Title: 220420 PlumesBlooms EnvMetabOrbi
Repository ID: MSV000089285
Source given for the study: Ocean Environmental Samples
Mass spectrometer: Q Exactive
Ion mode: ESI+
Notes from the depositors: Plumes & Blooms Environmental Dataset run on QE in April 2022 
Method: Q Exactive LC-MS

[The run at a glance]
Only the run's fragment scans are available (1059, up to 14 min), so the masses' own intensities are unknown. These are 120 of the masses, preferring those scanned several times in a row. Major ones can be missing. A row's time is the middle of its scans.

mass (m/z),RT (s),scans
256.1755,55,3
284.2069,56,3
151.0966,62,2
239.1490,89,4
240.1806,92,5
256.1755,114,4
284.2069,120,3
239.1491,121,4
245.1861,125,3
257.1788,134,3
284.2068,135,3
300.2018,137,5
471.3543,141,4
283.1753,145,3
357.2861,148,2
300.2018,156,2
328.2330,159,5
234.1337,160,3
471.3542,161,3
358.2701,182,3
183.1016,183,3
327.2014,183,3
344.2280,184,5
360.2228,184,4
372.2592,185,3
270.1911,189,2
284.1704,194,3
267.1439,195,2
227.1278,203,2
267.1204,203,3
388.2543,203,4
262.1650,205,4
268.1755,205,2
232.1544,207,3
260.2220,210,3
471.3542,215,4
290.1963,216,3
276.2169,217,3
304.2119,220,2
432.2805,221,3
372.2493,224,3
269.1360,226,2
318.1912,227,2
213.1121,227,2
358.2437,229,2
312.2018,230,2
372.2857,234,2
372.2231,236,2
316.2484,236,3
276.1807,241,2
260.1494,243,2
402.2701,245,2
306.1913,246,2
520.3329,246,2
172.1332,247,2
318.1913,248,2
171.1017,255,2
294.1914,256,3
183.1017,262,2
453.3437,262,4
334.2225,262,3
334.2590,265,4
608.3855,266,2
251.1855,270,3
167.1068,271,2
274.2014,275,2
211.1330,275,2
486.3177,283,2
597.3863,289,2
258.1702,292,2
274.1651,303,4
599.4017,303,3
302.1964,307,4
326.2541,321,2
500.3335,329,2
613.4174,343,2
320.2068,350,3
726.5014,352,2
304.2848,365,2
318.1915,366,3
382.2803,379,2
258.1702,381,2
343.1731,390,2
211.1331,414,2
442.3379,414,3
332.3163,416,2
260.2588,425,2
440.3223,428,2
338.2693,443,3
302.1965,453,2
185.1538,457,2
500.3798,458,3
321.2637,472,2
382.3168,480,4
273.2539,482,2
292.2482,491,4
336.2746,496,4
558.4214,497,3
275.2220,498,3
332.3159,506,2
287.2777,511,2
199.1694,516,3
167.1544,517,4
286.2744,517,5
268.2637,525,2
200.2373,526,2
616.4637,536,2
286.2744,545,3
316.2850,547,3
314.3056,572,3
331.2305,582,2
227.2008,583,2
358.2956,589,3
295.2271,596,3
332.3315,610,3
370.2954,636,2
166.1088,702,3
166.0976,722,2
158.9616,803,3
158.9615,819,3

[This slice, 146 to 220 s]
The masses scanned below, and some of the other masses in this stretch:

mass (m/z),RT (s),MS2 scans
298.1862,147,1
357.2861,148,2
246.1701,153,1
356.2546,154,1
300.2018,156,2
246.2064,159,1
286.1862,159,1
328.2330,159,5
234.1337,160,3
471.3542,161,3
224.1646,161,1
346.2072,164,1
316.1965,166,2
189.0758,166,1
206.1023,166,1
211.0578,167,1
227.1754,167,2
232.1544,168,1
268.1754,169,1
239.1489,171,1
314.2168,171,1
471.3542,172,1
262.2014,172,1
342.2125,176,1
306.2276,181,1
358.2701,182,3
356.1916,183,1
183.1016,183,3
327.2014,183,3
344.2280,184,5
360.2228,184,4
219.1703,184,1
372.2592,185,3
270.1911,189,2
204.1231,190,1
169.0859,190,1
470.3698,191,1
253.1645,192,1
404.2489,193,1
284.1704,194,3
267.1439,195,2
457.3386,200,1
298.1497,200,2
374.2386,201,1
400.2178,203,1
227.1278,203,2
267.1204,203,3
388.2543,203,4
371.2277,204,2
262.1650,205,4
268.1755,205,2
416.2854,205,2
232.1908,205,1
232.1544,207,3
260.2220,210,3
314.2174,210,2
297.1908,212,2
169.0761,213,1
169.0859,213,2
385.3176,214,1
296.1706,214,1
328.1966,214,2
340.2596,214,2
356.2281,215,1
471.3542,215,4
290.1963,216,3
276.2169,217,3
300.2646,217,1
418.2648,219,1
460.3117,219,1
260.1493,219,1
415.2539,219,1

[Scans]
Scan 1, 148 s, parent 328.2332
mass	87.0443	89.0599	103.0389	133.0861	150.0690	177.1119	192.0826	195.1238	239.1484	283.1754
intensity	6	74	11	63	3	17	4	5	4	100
C14H34NO7+; most likely C14H30O7 as [M+NH4]+. No structure assigned. Class: Organooxygen compounds.
Candidates for C14H30O7 [M+NH4]+, with the chance of each: CCOCCOCCOCCOCCOCCOCCO, p=0.58; none of these, p=0.42
Peak assignments: m/z 283.1754 C12H27O7+ (C2H7N lost); m/z 239.1484 C10H23O6+ (C4H11NO lost); m/z 195.1238 C8H19O5+; m/z 177.1119 C8H17O4+; m/z 133.0861 C6H13O3+; m/z 103.0389 C4H7O3+; m/z 89.0599 C4H9O2+; m/z 87.0443 C4H7O2+

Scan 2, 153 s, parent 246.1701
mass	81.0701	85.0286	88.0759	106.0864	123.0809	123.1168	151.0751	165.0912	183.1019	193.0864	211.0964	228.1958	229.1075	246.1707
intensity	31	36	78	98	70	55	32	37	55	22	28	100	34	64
Ion formula C12H24NO4+; adduct and structure open.
Peak assignments: m/z 246.1707 C12H24NO4+ precursor; m/z 183.1019 C10H15O3+; m/z 165.0912 C10H13O2+; m/z 151.0751 C9H11O2+; m/z 123.1168 C9H15+; m/z 123.0809 C8H11O+; m/z 106.0864 C4H12NO2+; m/z 88.0759 C4H10NO+; m/z 85.0286 C4H5O2+; m/z 81.0701 C6H9+

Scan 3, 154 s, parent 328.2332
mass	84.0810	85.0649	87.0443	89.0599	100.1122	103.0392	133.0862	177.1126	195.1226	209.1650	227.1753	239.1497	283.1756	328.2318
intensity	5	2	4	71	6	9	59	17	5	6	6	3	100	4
C14H34NO7+; most likely C14H30O7 as [M+NH4]+. No structure assigned. Class: Organooxygen compounds.
Candidates for C14H30O7 [M+NH4]+, with the chance of each: CCOCCOCCOCCOCCOCCOCCO, p=0.57; none of these, p=0.43
Peak assignments: m/z 328.2318 C14H34NO7+ precursor; m/z 283.1756 C12H27O7+ (C2H7N lost); m/z 195.1226 C8H19O5+; m/z 177.1126 C8H17O4+; m/z 133.0862 C6H13O3+; m/z 103.0392 C4H7O3+; m/z 89.0599 C4H9O2+; m/z 87.0443 C4H7O2+

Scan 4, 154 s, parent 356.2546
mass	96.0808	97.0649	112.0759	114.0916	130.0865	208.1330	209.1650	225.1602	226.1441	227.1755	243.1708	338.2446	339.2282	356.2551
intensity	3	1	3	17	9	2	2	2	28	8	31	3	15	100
Ion formula C18H34N3O4+; adduct and structure open.
Peak assignments: m/z 356.2551 C18H34N3O4+ precursor; m/z 339.2282 C18H31N2O4+ (NH3 lost); m/z 338.2446 C18H32N3O3+ (H2O lost); m/z 243.1708 C12H23N2O3+; m/z 227.1755 C12H23N2O2+; m/z 226.1441 C12H20NO3+; m/z 225.1602 C12H21N2O2+; m/z 209.1650 C12H21N2O+; m/z 208.1330 C12H18NO2+; m/z 130.0865 C6H12NO2+; m/z 114.0916 C6H12NO+; m/z 112.0759 C6H10NO+; m/z 96.0808 C6H10N+

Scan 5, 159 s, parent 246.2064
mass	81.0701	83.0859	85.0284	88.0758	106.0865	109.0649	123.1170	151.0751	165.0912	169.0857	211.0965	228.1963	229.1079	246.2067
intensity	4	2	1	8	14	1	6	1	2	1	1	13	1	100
C13H28NO3+; most likely C13H27NO3 as [M+H]+. No structure assigned.
Peak assignments: m/z 246.2067 C13H28NO3+ precursor; m/z 228.1963 C13H26NO2+ (H2O lost); m/z 123.1170 C9H15+; m/z 109.0649 C7H9O+; m/z 106.0865 C4H12NO2+; m/z 88.0758 C4H10NO+; m/z 85.0284 C4H5O2+; m/z 83.0859 C6H11+; m/z 81.0701 C6H9+

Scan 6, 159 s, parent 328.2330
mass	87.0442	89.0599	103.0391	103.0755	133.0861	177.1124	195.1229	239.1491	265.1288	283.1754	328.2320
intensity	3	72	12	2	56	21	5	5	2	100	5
C14H34NO7+; most likely C14H30O7 as [M+NH4]+. No structure assigned. Class: Organooxygen compounds.
Candidates for C14H30O7 [M+NH4]+, with the chance of each: CCOCCOCCOCCOCCOCCOCCO, p=0.58; none of these, p=0.42
Peak assignments: m/z 328.2320 C14H34NO7+ precursor; m/z 283.1754 C12H27O7+ (C2H7N lost); m/z 239.1491 C10H23O6+ (C4H11NO lost); m/z 195.1229 C8H19O5+; m/z 177.1124 C8H17O4+; m/z 133.0861 C6H13O3+; m/z 103.0391 C4H7O3+; m/z 89.0599 C4H9O2+

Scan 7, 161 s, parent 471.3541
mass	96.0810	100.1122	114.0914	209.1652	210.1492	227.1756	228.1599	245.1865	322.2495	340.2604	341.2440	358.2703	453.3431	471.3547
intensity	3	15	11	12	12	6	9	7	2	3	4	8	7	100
C24H47N4O5+; most likely C24H46N4O5 as [M+H]+. No structure assigned. Class: Fatty Acyls.
Peak assignments: m/z 471.3547 C24H47N4O5+ precursor; m/z 453.3431 C24H45N4O4+ (H2O lost); m/z 358.2703 C18H36N3O4+; m/z 341.2440 C18H33N2O4+; m/z 340.2604 C18H34N3O3+; m/z 322.2495 C18H32N3O2+; m/z 245.1865 C12H25N2O3+; m/z 228.1599 C12H22NO3+; m/z 227.1756 C12H23N2O2+; m/z 210.1492 C12H20NO2+; m/z 209.1652 C12H21N2O+; m/z 114.0914 C6H12NO+; m/z 100.1122 C6H14N+; m/z 96.0810 C6H10N+

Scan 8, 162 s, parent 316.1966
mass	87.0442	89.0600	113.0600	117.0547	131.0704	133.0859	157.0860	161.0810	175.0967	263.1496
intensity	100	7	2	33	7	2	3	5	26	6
Ion formula probably C12H30NO8+.
Peak assignments: m/z 263.1496 C12H23O6+ (2 H2O + NH3 lost); m/z 161.0810 C7H13O4+; m/z 131.0704 C6H11O3+; m/z 117.0547 C5H9O3+; m/z 89.0600 C4H9O2+; m/z 87.0442 C4H7O2+

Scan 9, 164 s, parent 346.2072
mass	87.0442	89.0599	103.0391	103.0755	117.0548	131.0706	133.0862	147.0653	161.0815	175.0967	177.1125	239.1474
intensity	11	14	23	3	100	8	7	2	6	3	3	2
Low-mass fragments fit 161.0815 C7H13O4+, 133.0862 C6H13O3+, 131.0706 C6H11O3+, 117.0548 C5H9O3+, 103.0391 C4H7O3+, 89.0599 C4H9O2+, 87.0442 C4H7O2+.

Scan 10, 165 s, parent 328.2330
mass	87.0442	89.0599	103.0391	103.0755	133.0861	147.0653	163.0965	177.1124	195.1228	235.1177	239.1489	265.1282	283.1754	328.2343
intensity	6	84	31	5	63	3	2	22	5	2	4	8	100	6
C14H34NO7+; most likely C14H30O7 as [M+NH4]+. No structure assigned. Class: Organooxygen compounds.
Candidates for C14H30O7 [M+NH4]+, with the chance of each: CCOCCOCCOCCOCCOCCOCCO, p=0.38; CCC(O)COCCOCCOCCOCCOCCO, p=0.04; none of these, p=0.58
Peak assignments: m/z 328.2343 C14H34NO7+ precursor; m/z 283.1754 C12H27O7+ (C2H7N lost); m/z 239.1489 C10H23O6+ (C4H11NO lost); m/z 195.1228 C8H19O5+; m/z 177.1124 C8H17O4+; m/z 133.0861 C6H13O3+; m/z 103.0755 C5H11O2+; m/z 103.0391 C4H7O3+; m/z 89.0599 C4H9O2+; m/z 87.0442 C4H7O2+

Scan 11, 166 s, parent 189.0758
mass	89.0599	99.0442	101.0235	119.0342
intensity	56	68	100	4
C8H13O5+; most likely C8H12O5 as [M+H]+. No structure assigned.
Peak assignments: m/z 119.0342 C4H7O4+ (C4H6O lost); m/z 101.0235 C4H5O3+ (C4H8O2 lost); m/z 99.0442 C5H7O2+ (C3H6O3 lost); m/z 89.0599 C4H9O2+

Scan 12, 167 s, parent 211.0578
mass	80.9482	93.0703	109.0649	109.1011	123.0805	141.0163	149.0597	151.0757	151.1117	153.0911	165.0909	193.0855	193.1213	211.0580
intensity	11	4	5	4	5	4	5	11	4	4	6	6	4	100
Elutes with scan 11, and the two masses fit one molecule, C8H12O5, as [M+H]+ there and [M+Na]+ here. That would make the ion C8H12NaO5+.

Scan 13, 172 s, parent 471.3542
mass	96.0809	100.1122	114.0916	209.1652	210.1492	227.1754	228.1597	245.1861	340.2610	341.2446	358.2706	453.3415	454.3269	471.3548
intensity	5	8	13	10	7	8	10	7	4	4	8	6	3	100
Tentatively NCCCCCC(=O)NCCCCCC(=O)NCCCCCC(=O)NCCCCCC(=O)O or a related isomer (C24H46N4O5, [M+H]+). Class: Fatty Acyls.
Candidates for C24H46N4O5 [M+H]+, with the chance of each: NCCCCCC(=O)NCCCCCC(=O)NCCCCCC(=O)NCCCCCC(=O)O, p=0.45; none of these, p=0.55
Peak assignments: m/z 471.3548 C24H47N4O5+ precursor; m/z 454.3269 C24H44N3O5+ (NH3 lost); m/z 358.2706 C18H36N3O4+; m/z 341.2446 C18H33N2O4+; m/z 245.1861 C12H25N2O3+; m/z 228.1597 C12H22NO3+; m/z 227.1754 C12H23N2O2+; m/z 210.1492 C12H20NO2+; m/z 209.1652 C12H21N2O+; m/z 114.0916 C6H12NO+; m/z 100.1122 C6H14N+; m/z 96.0809 C6H10N+

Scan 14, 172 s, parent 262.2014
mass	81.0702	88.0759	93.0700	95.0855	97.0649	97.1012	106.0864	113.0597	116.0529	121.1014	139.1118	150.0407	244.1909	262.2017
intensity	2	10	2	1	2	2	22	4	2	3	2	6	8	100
C13H28NO4+; most likely C13H27NO4 as [M+H]+. No structure assigned.
Candidates for C13H27NO4 [M+H]+, with the chance of each: O=C(CCCCCCCCO)N(CCO)CCO (in silico), p=0.13; none of these, p=0.87
Peak assignments: m/z 262.2017 C13H28NO4+ precursor; m/z 244.1909 C13H26NO3+ (H2O lost); m/z 139.1118 C9H15O+; m/z 121.1014 C9H13+; m/z 113.0597 C6H9O2+; m/z 106.0864 C4H12NO2+; m/z 97.1012 C7H13+; m/z 97.0649 C6H9O+; m/z 95.0855 C7H11+; m/z 93.0700 C7H9+; m/z 88.0759 C4H10NO+; m/z 81.0702 C6H9+

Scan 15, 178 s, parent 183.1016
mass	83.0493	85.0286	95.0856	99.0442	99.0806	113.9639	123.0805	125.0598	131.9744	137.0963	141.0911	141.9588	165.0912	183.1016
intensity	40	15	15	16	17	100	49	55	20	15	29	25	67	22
C10H15O3+; most likely C10H14O3 as [M+H]+. No structure assigned.
Peak assignments: m/z 183.1016 C10H15O3+ precursor; m/z 165.0912 C10H13O2+ (H2O lost); m/z 141.0911 C8H13O2+ (C2H2O lost); m/z 137.0963 C9H13O+ (CH2O2 lost); m/z 125.0598 C7H9O2+ (C3H6O lost); m/z 123.0805 C8H11O+ (C2H4O2 lost); m/z 99.0806 C6H11O+ (C4H4O2 lost); m/z 99.0442 C5H7O2+ (C5H8O lost); m/z 95.0856 C7H11+ (C3H4O3 lost); m/z 85.0286 C4H5O2+ (C6H10O lost); m/z 83.0493 C5H7O+

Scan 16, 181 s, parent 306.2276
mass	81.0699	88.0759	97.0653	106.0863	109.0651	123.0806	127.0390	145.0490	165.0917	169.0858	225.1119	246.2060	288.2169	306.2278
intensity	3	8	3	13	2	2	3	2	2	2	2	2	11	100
Ion formula probably C15H32NO5+. A better scan would help confirm this.
Peak assignments: m/z 306.2278 C15H32NO5+ precursor; m/z 288.2169 C15H30NO4+ (H2O lost); m/z 246.2060 C13H28NO3+ (C2H4O2 lost); m/z 165.0917 C10H13O2+; m/z 145.0490 C6H9O4+; m/z 127.0390 C6H7O3+; m/z 123.0806 C8H11O+; m/z 109.0651 C7H9O+; m/z 106.0863 C4H12NO2+; m/z 97.0653 C6H9O+; m/z 88.0759 C4H10NO+; m/z 81.0699 C6H9+

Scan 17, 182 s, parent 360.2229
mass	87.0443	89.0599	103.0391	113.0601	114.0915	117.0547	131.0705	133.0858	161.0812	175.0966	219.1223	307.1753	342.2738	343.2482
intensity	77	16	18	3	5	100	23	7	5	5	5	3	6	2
Ion formula probably C14H34NO9+. Another ion of the same compound would help confirm this.
Peak assignments: m/z 175.0966 C8H15O4+; m/z 161.0812 C7H13O4+; m/z 133.0858 C6H13O3+; m/z 131.0705 C6H11O3+; m/z 117.0547 C5H9O3+; m/z 114.0915 C6H12NO+; m/z 103.0391 C4H7O3+; m/z 89.0599 C4H9O2+; m/z 87.0443 C4H7O2+

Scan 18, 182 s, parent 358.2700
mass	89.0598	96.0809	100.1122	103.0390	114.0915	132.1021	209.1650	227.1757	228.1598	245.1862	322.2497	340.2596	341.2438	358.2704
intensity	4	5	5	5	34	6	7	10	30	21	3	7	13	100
C18H36N3O4+; most likely C18H35N3O4 as [M+H]+. No structure assigned.
Candidates for C18H35N3O4 [M+H]+, with the chance of each: 6-[6-(6-aminohexanoylamino)hexanoylamino]hexanoic acid, NCCCCCC(=O)NCCCCCC(=O)NCCCCCC(=O)O, p=0.61; none of these, p=0.39
Peak assignments: m/z 358.2704 C18H36N3O4+ precursor; m/z 341.2438 C18H33N2O4+ (NH3 lost); m/z 340.2596 C18H34N3O3+ (H2O lost); m/z 322.2497 C18H32N3O2+ (2 H2O lost); m/z 245.1862 C12H25N2O3+; m/z 228.1598 C12H22NO3+; m/z 227.1757 C12H23N2O2+; m/z 209.1650 C12H21N2O+; m/z 132.1021 C6H14NO2+; m/z 114.0915 C6H12NO+; m/z 103.0390 C4H7O3+; m/z 100.1122 C6H14N+; m/z 96.0809 C6H10N+

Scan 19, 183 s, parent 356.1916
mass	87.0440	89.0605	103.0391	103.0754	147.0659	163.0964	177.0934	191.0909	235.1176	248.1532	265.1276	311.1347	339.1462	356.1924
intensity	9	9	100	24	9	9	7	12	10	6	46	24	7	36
Tentatively CCOC(=O)COCCOCCOCCOCCOCC(=O)O (C14H26O9, [M+NH4]+). Class: Carboxylic acids and derivatives.
Candidates for C14H26O9 [M+NH4]+, with the chance of each: CCOC(=O)COCCOCCOCCOCCOCC(=O)O, p=0.69; none of these, p=0.31
Peak assignments: m/z 356.1924 C14H30NO9+ precursor; m/z 311.1347 C12H23O9+ (C2H7N lost); m/z 265.1276 C11H21O7+ (C3H9NO2 lost); m/z 235.1176 C10H19O6+; m/z 191.0909 C8H15O5+; m/z 163.0964 C7H15O4+; m/z 147.0659 C6H11O4+; m/z 103.0754 C5H11O2+; m/z 103.0391 C4H7O3+; m/z 89.0605 C4H9O2+; m/z 87.0440 C4H7O2+

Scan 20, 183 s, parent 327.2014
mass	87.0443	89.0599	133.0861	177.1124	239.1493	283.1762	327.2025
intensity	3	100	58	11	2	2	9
Ion formula C14H31O8+; adduct and structure open. Class: Organooxygen compounds.
Peak assignments: m/z 327.2025 C14H31O8+ precursor; m/z 177.1124 C8H17O4+; m/z 133.0861 C6H13O3+; m/z 89.0599 C4H9O2+

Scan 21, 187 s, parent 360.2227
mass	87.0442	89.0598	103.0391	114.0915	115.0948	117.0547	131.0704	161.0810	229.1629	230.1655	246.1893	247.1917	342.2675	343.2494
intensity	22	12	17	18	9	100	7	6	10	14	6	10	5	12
Low-mass fragments fit 131.0704 C6H11O3+, 117.0547 C5H9O3+, 114.0915 C6H12NO+, 103.0391 C4H7O3+, 89.0598 C4H9O2+, 87.0442 C4H7O2+.

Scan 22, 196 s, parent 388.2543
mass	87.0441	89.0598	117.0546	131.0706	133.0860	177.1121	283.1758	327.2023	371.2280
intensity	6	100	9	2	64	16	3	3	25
[M+NH4]+ of C16H34O9: Octaethylene glycol, OCCOCCOCCOCCOCCOCCOCCOCCO. Class: Organooxygen compounds.
Candidates for C16H34O9 [M+NH4]+, with the chance of each: Octaethylene glycol, OCCOCCOCCOCCOCCOCCOCCOCCO, p=0.90; none of these, p=0.10
Peak assignments: m/z 371.2280 C16H35O9+ (NH3 lost); m/z 177.1121 C8H17O4+ from *CCOCCOCCOCCO; m/z 133.0860 C6H13O3+ from *CCOCCOCCO; m/z 117.0546 C5H9O3+; m/z 89.0598 C4H9O2+ from *CCOCCO; m/z 87.0441 C4H7O2+

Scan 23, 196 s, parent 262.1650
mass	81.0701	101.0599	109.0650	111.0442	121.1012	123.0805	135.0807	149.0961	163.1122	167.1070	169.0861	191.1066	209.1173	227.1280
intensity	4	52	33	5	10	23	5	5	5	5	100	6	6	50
C12H24NO5+; most likely C12H20O5 as [M+NH4]+. No structure assigned.
Peak assignments: m/z 227.1280 C12H19O4+ (H2O + NH3 lost); m/z 209.1173 C12H17O3+ (2 H2O + NH3 lost); m/z 191.1066 C12H15O2+; m/z 169.0861 C9H13O3+; m/z 167.1070 C10H15O2+; m/z 163.1122 C11H15O+; m/z 149.0961 C10H13O+; m/z 135.0807 C9H11O+; m/z 123.0805 C8H11O+; m/z 121.1012 C9H13+; m/z 111.0442 C6H7O2+; m/z 109.0650 C7H9O+; m/z 101.0599 C5H9O2+; m/z 81.0701 C6H9+

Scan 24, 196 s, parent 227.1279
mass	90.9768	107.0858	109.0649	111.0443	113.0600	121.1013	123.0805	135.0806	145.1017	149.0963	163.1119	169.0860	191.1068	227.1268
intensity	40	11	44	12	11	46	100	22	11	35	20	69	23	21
Comes out with scan 23, and together they fit one molecule, C12H20O5, as [M+NH4]+ there and [M+H-H2O]+ here. The ion is then C12H19O4+.
Peak assignments: m/z 227.1268 C12H19O4+ precursor; m/z 191.1068 C12H15O2+ (2 H2O lost); m/z 169.0860 C9H13O3+ (C3H6O lost); m/z 163.1119 C11H15O+ (CH2O2 + H2O lost); m/z 149.0963 C10H13O+ (C2H6O3 lost); m/z 145.1017 C11H13+; m/z 135.0806 C9H11O+ (C3H8O3 lost); m/z 123.0805 C8H11O+; m/z 121.1013 C9H13+; m/z 113.0600 C6H9O2+; m/z 111.0443 C6H7O2+; m/z 109.0649 C7H9O+; m/z 107.0858 C8H11+

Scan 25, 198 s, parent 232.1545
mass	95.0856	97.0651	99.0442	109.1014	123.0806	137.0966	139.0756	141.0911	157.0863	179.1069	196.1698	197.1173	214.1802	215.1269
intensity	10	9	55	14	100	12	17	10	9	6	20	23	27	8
C11H22NO4+; most likely C11H18O4 as [M+NH4]+. No structure assigned.
Peak assignments: m/z 197.1173 C11H17O3+ (H2O + NH3 lost); m/z 179.1069 C11H15O2+ (2 H2O + NH3 lost); m/z 157.0863 C8H13O3+ (C3H9NO lost); m/z 141.0911 C8H13O2+ (C3H9NO2 lost); m/z 139.0756 C8H11O2+; m/z 137.0966 C9H13O+; m/z 123.0806 C8H11O+; m/z 109.1014 C8H13+; m/z 99.0442 C5H7O2+; m/z 97.0651 C6H9O+; m/z 95.0856 C7H11+

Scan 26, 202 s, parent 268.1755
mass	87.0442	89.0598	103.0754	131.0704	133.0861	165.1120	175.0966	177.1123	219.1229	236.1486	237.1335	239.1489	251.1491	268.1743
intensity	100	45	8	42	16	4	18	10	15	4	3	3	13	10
C11H26NO6+; most likely C11H22O6 as [M+NH4]+. No structure assigned.
Candidates for C11H22O6 [M+NH4]+, with the chance of each: methyl 3-[2-[2-(2-methoxyethoxy)ethoxy]ethoxy]propanoate, COCCOCCOCCOCCC(=O)OC, p=0.12; none of these, p=0.88
Peak assignments: m/z 268.1743 C11H26NO6+ precursor; m/z 251.1491 C11H23O6+ (NH3 lost); m/z 219.1229 C10H19O5+; m/z 177.1123 C8H17O4+ (C3H9NO2 lost); m/z 175.0966 C8H15O4+; m/z 165.1120 C7H17O4+; m/z 133.0861 C6H13O3+; m/z 131.0704 C6H11O3+; m/z 103.0754 C5H11O2+; m/z 89.0598 C4H9O2+; m/z 87.0442 C4H7O2+

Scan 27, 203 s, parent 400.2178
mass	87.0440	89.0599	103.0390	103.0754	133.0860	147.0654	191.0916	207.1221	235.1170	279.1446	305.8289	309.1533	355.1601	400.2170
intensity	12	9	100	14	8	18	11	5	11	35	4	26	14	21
C16H34NO10+; most likely C16H30O10 as [M+NH4]+. No structure assigned. Class: Carboxylic acids and derivatives.
Candidates for C16H30O10 [M+NH4]+, with the chance of each: COC(=O)CCOCCOCCOCCOCCOCCOCC(=O)O, p=0.14; CCOC(=O)COCCOCCOCCOCCOCCOCC(=O)O (in silico), p=0.11; none of these, p=0.75
Peak assignments: m/z 400.2170 C16H34NO10+ precursor; m/z 355.1601 C14H27O10+ (C2H7N lost); m/z 279.1446 C12H23O7+; m/z 235.1170 C10H19O6+; m/z 207.1221 C9H19O5+; m/z 191.0916 C8H15O5+; m/z 147.0654 C6H11O4+; m/z 133.0860 C6H13O3+; m/z 103.0754 C5H11O2+; m/z 103.0390 C4H7O3+; m/z 89.0599 C4H9O2+; m/z 87.0440 C4H7O2+

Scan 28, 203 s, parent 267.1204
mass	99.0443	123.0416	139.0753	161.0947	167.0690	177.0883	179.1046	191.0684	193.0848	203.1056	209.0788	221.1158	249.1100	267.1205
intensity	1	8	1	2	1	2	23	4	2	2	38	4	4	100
Comes out with scan 23, and the two masses fit one molecule, C12H20O5, as [M+NH4]+ there and [M+Na]+ here. The ion is then C12H20NaO5+.
Peak assignments: m/z 267.1205 C12H20NaO5+ precursor; m/z 249.1100 C12H18NaO4+ (H2O lost); m/z 221.1158 C11H18NaO3+ (CH2O2 lost); m/z 209.0788 C9H14NaO4+ (C3H6O lost); m/z 191.0684 C9H12NaO3+ (C3H8O2 lost); m/z 179.1046 C9H16NaO2+ (C3H4O3 lost); m/z 177.0883 C9H14NaO2+ (C3H6O3 lost); m/z 161.0947 C9H14NaO+; m/z 123.0416 C5H8NaO2+

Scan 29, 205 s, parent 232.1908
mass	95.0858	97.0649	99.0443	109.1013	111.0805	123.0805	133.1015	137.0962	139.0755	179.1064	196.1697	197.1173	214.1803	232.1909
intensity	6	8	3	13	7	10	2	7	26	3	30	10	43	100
Ion formula C12H26NO3+; adduct and structure open.
Peak assignments: m/z 232.1909 C12H26NO3+ precursor; m/z 214.1803 C12H24NO2+ (H2O lost); m/z 196.1697 C12H22NO+ (2 H2O lost); m/z 137.0962 C9H13O+; m/z 133.1015 C10H13+; m/z 123.0805 C8H11O+; m/z 111.0805 C7H11O+; m/z 109.1013 C8H13+; m/z 99.0443 C5H7O2+; m/z 97.0649 C6H9O+; m/z 95.0858 C7H11+

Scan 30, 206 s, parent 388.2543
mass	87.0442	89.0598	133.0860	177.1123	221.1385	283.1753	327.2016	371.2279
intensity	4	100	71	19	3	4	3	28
[M+NH4]+ of C16H34O9: Octaethylene glycol, OCCOCCOCCOCCOCCOCCOCCOCCO. Class: Organooxygen compounds.
Candidates for C16H34O9 [M+NH4]+, with the chance of each: Octaethylene glycol, OCCOCCOCCOCCOCCOCCOCCOCCO, p=0.91; none of these, p=0.09
Peak assignments: m/z 371.2279 C16H35O9+ (NH3 lost); m/z 177.1123 C8H17O4+ from *CCOCCOCCOCCO; m/z 133.0860 C6H13O3+ from *CCOCCOCCO; m/z 89.0598 C4H9O2+ from *CCOCCO

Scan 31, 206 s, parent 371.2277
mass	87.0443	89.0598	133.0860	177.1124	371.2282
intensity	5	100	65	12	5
Elutes with scan 22, and the two masses fit one molecule, C16H34O9, as [M+NH4]+ there and [M+H]+ here. So this ion is probably C16H35O9+.
Peak assignments: m/z 371.2282 C16H35O9+ precursor; m/z 177.1124 C8H17O4+; m/z 133.0860 C6H13O3+; m/z 89.0598 C4H9O2+; m/z 87.0443 C4H7O2+

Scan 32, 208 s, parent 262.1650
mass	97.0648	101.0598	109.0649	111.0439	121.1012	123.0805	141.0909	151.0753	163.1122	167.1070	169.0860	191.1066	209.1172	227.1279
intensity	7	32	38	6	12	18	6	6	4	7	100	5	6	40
Ion formula C12H24NO5+; adduct and structure open.
Peak assignments: m/z 227.1279 C12H19O4+ (H2O + NH3 lost); m/z 209.1172 C12H17O3+ (2 H2O + NH3 lost); m/z 191.1066 C12H15O2+; m/z 169.0860 C9H13O3+; m/z 167.1070 C10H15O2+; m/z 163.1122 C11H15O+; m/z 151.0753 C9H11O2+; m/z 141.0909 C8H13O2+; m/z 123.0805 C8H11O+; m/z 121.1012 C9H13+; m/z 111.0439 C6H7O2+; m/z 109.0649 C7H9O+; m/z 101.0598 C5H9O2+; m/z 97.0648 C6H9O+

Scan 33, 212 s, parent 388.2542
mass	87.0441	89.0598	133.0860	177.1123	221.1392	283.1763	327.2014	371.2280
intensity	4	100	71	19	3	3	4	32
[M+NH4]+ of C16H34O9: Octaethylene glycol, OCCOCCOCCOCCOCCOCCOCCOCCO. Class: Organooxygen compounds.
Candidates for C16H34O9 [M+NH4]+, with the chance of each: Octaethylene glycol, OCCOCCOCCOCCOCCOCCOCCOCCO, p=0.91; none of these, p=0.09
Peak assignments: m/z 371.2280 C16H35O9+ (NH3 lost); m/z 177.1123 C8H17O4+ from *CCOCCOCCOCCO; m/z 133.0860 C6H13O3+ from *CCOCCOCCO; m/z 89.0598 C4H9O2+ from *CCOCCO

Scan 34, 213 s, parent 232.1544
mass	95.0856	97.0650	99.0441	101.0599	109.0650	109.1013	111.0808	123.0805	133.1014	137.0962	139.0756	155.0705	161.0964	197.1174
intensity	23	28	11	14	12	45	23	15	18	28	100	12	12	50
Ion formula C11H22NO4+; adduct and structure open.
Peak assignments: m/z 197.1174 C11H17O3+ (H2O + NH3 lost); m/z 161.0964 C11H13O+; m/z 155.0705 C8H11O3+; m/z 139.0756 C8H11O2+; m/z 137.0962 C9H13O+; m/z 133.1014 C10H13+; m/z 123.0805 C8H11O+; m/z 111.0808 C7H11O+; m/z 109.1013 C8H13+; m/z 109.0650 C7H9O+; m/z 101.0599 C5H9O2+; m/z 99.0441 C5H7O2+; m/z 97.0650 C6H9O+; m/z 95.0856 C7H11+

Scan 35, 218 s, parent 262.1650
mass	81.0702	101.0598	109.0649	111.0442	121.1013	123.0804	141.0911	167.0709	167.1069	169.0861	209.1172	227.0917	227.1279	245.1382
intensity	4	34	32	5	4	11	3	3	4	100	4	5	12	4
C12H24NO5+; most likely C12H20O5 as [M+NH4]+. No structure assigned.
Peak assignments: m/z 245.1382 C12H21O5+ (NH3 lost); m/z 227.1279 C12H19O4+ (H2O + NH3 lost); m/z 169.0861 C9H13O3+; m/z 123.0804 C8H11O+; m/z 121.1013 C9H13+; m/z 111.0442 C6H7O2+; m/z 109.0649 C7H9O+; m/z 101.0598 C5H9O2+; m/z 81.0702 C6H9+

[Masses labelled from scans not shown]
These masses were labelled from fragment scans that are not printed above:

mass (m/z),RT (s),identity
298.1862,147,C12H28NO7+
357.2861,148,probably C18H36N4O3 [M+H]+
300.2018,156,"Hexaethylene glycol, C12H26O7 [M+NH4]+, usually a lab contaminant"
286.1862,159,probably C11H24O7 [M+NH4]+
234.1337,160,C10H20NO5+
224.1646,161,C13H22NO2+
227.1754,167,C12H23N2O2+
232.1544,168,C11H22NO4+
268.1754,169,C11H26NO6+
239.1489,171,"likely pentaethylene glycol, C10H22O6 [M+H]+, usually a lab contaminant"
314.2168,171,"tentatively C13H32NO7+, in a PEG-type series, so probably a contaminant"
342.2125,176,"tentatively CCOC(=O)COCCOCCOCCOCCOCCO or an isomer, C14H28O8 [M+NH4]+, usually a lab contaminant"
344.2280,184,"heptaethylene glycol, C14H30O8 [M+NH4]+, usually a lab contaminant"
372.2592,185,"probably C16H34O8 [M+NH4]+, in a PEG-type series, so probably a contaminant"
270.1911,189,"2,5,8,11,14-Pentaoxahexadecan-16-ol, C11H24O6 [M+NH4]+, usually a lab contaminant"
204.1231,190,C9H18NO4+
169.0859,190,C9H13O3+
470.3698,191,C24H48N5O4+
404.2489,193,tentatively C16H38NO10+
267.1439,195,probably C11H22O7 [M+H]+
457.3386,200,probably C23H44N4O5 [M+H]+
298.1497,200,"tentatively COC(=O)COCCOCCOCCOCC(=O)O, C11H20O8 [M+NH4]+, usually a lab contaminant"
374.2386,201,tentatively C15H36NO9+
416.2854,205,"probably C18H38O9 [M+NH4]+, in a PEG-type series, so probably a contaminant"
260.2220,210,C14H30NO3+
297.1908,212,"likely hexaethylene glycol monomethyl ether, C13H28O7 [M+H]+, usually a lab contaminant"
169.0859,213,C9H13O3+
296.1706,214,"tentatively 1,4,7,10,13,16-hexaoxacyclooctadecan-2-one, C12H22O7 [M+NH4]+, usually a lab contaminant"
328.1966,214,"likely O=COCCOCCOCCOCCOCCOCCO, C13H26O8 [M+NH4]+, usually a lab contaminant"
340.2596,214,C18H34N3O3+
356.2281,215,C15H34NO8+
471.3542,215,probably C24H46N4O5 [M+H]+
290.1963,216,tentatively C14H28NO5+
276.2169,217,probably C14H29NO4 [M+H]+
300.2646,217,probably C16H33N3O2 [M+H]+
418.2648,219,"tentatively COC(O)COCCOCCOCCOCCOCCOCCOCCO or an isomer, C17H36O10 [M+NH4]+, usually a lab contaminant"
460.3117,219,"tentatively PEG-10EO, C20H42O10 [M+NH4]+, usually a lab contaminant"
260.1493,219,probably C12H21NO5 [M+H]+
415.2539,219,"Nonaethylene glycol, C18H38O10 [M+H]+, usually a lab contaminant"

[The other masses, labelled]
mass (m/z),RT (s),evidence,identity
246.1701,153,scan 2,C12H24NO4+
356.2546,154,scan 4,C18H34N3O4+
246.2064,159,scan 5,probably C13H27NO3 [M+H]+
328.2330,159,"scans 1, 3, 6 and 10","probably C14H30O7 [M+NH4]+, in a PEG-type series, so probably a contaminant"
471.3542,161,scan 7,probably C24H46N4O5 [M+H]+
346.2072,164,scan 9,unknown
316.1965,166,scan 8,tentatively C12H30NO8+
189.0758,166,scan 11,probably C8H12O5 [M+H]+
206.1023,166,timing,probably [M+NH4]+ of the molecule that gives 189.0758 (C8H12O5)
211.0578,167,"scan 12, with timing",probably [M+Na]+ of the molecule that gives 189.0758 (C8H12O5)
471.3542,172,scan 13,"tentatively NCCCCCC(=O)NCCCCCC(=O)NCCCCCC(=O)NCCCCCC(=O)O or an isomer, C24H46N4O5 [M+H]+, usually a lab contaminant"
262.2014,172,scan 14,probably C13H27NO4 [M+H]+
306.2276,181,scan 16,tentatively C15H32NO5+
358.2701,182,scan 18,probably C18H35N3O4 [M+H]+
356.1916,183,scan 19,"tentatively CCOC(=O)COCCOCCOCCOCCOCC(=O)O, C14H26O9 [M+NH4]+, usually a lab contaminant"
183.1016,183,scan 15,probably C10H14O3 [M+H]+
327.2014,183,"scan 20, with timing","probably [M+H]+ of the molecule that gives 344.2280 (heptaethylene glycol), usually a lab contaminant"
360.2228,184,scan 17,tentatively C14H34NO9+
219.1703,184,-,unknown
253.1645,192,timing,"probably [M+H]+ of the molecule that gives 270.1911 (2,5,8,11,14-Pentaoxahexadecan-16-ol), usually a lab contaminant"
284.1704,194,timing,probably [M+NH4]+ of the molecule that gives 267.1439 (C11H22O7)
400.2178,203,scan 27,probably C16H30O10 [M+NH4]+
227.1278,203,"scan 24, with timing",probably [M+H-H2O]+ of the molecule that gives 262.1650 (C12H20O5)
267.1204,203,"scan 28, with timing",probably [M+Na]+ of the molecule that gives 262.1650 (C12H20O5)
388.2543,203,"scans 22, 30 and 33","Octaethylene glycol, C16H34O9 [M+NH4]+, usually a lab contaminant"
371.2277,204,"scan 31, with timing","probably [M+H]+ of the molecule that gives 388.2543 (Octaethylene glycol), usually a lab contaminant"
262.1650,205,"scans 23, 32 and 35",probably C12H20O5 [M+NH4]+
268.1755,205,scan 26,probably C11H22O6 [M+NH4]+
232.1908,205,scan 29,C12H26NO3+
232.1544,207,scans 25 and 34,probably C11H18O4 [M+NH4]+
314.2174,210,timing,"probably [M+NH4]+ of the molecule that gives 297.1908 (likely hexaethylene glycol monomethyl ether), usually a lab contaminant"
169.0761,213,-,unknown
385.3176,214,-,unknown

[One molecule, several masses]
- At 166 s, 3 masses probably come from one molecule, C8H12O5: 189.0758 [M+H]+, 211.0578 [M+Na]+ and 206.1023 [M+NH4]+.
- At 184 s, 2 masses probably come from one molecule, heptaethylene glycol (C14H30O8), usually a lab contaminant: 344.2280 [M+NH4]+ and 327.2014 [M+H]+.
- At 189 s, 2 masses probably come from one molecule, 2,5,8,11,14-Pentaoxahexadecan-16-ol (C11H24O6), usually a lab contaminant: 270.1911 [M+NH4]+ and 253.1645 [M+H]+.
- At 195 s, 2 masses probably come from one molecule, C11H22O7: 267.1439 [M+H]+ and 284.1704 [M+NH4]+.
- At 203 s, 2 masses probably come from one molecule, Octaethylene glycol (C16H34O9), usually a lab contaminant: 388.2543 [M+NH4]+ and 371.2277 [M+H]+.
- At 205 s, 3 masses probably come from one molecule, C12H20O5: 262.1650 [M+NH4]+, 267.1204 [M+Na]+ and 227.1278 [M+H-H2O]+.
- At 212 s, 2 masses probably come from one molecule, likely hexaethylene glycol monomethyl ether (C13H28O7), usually a lab contaminant: 297.1908 [M+H]+ and 314.2174 [M+NH4]+.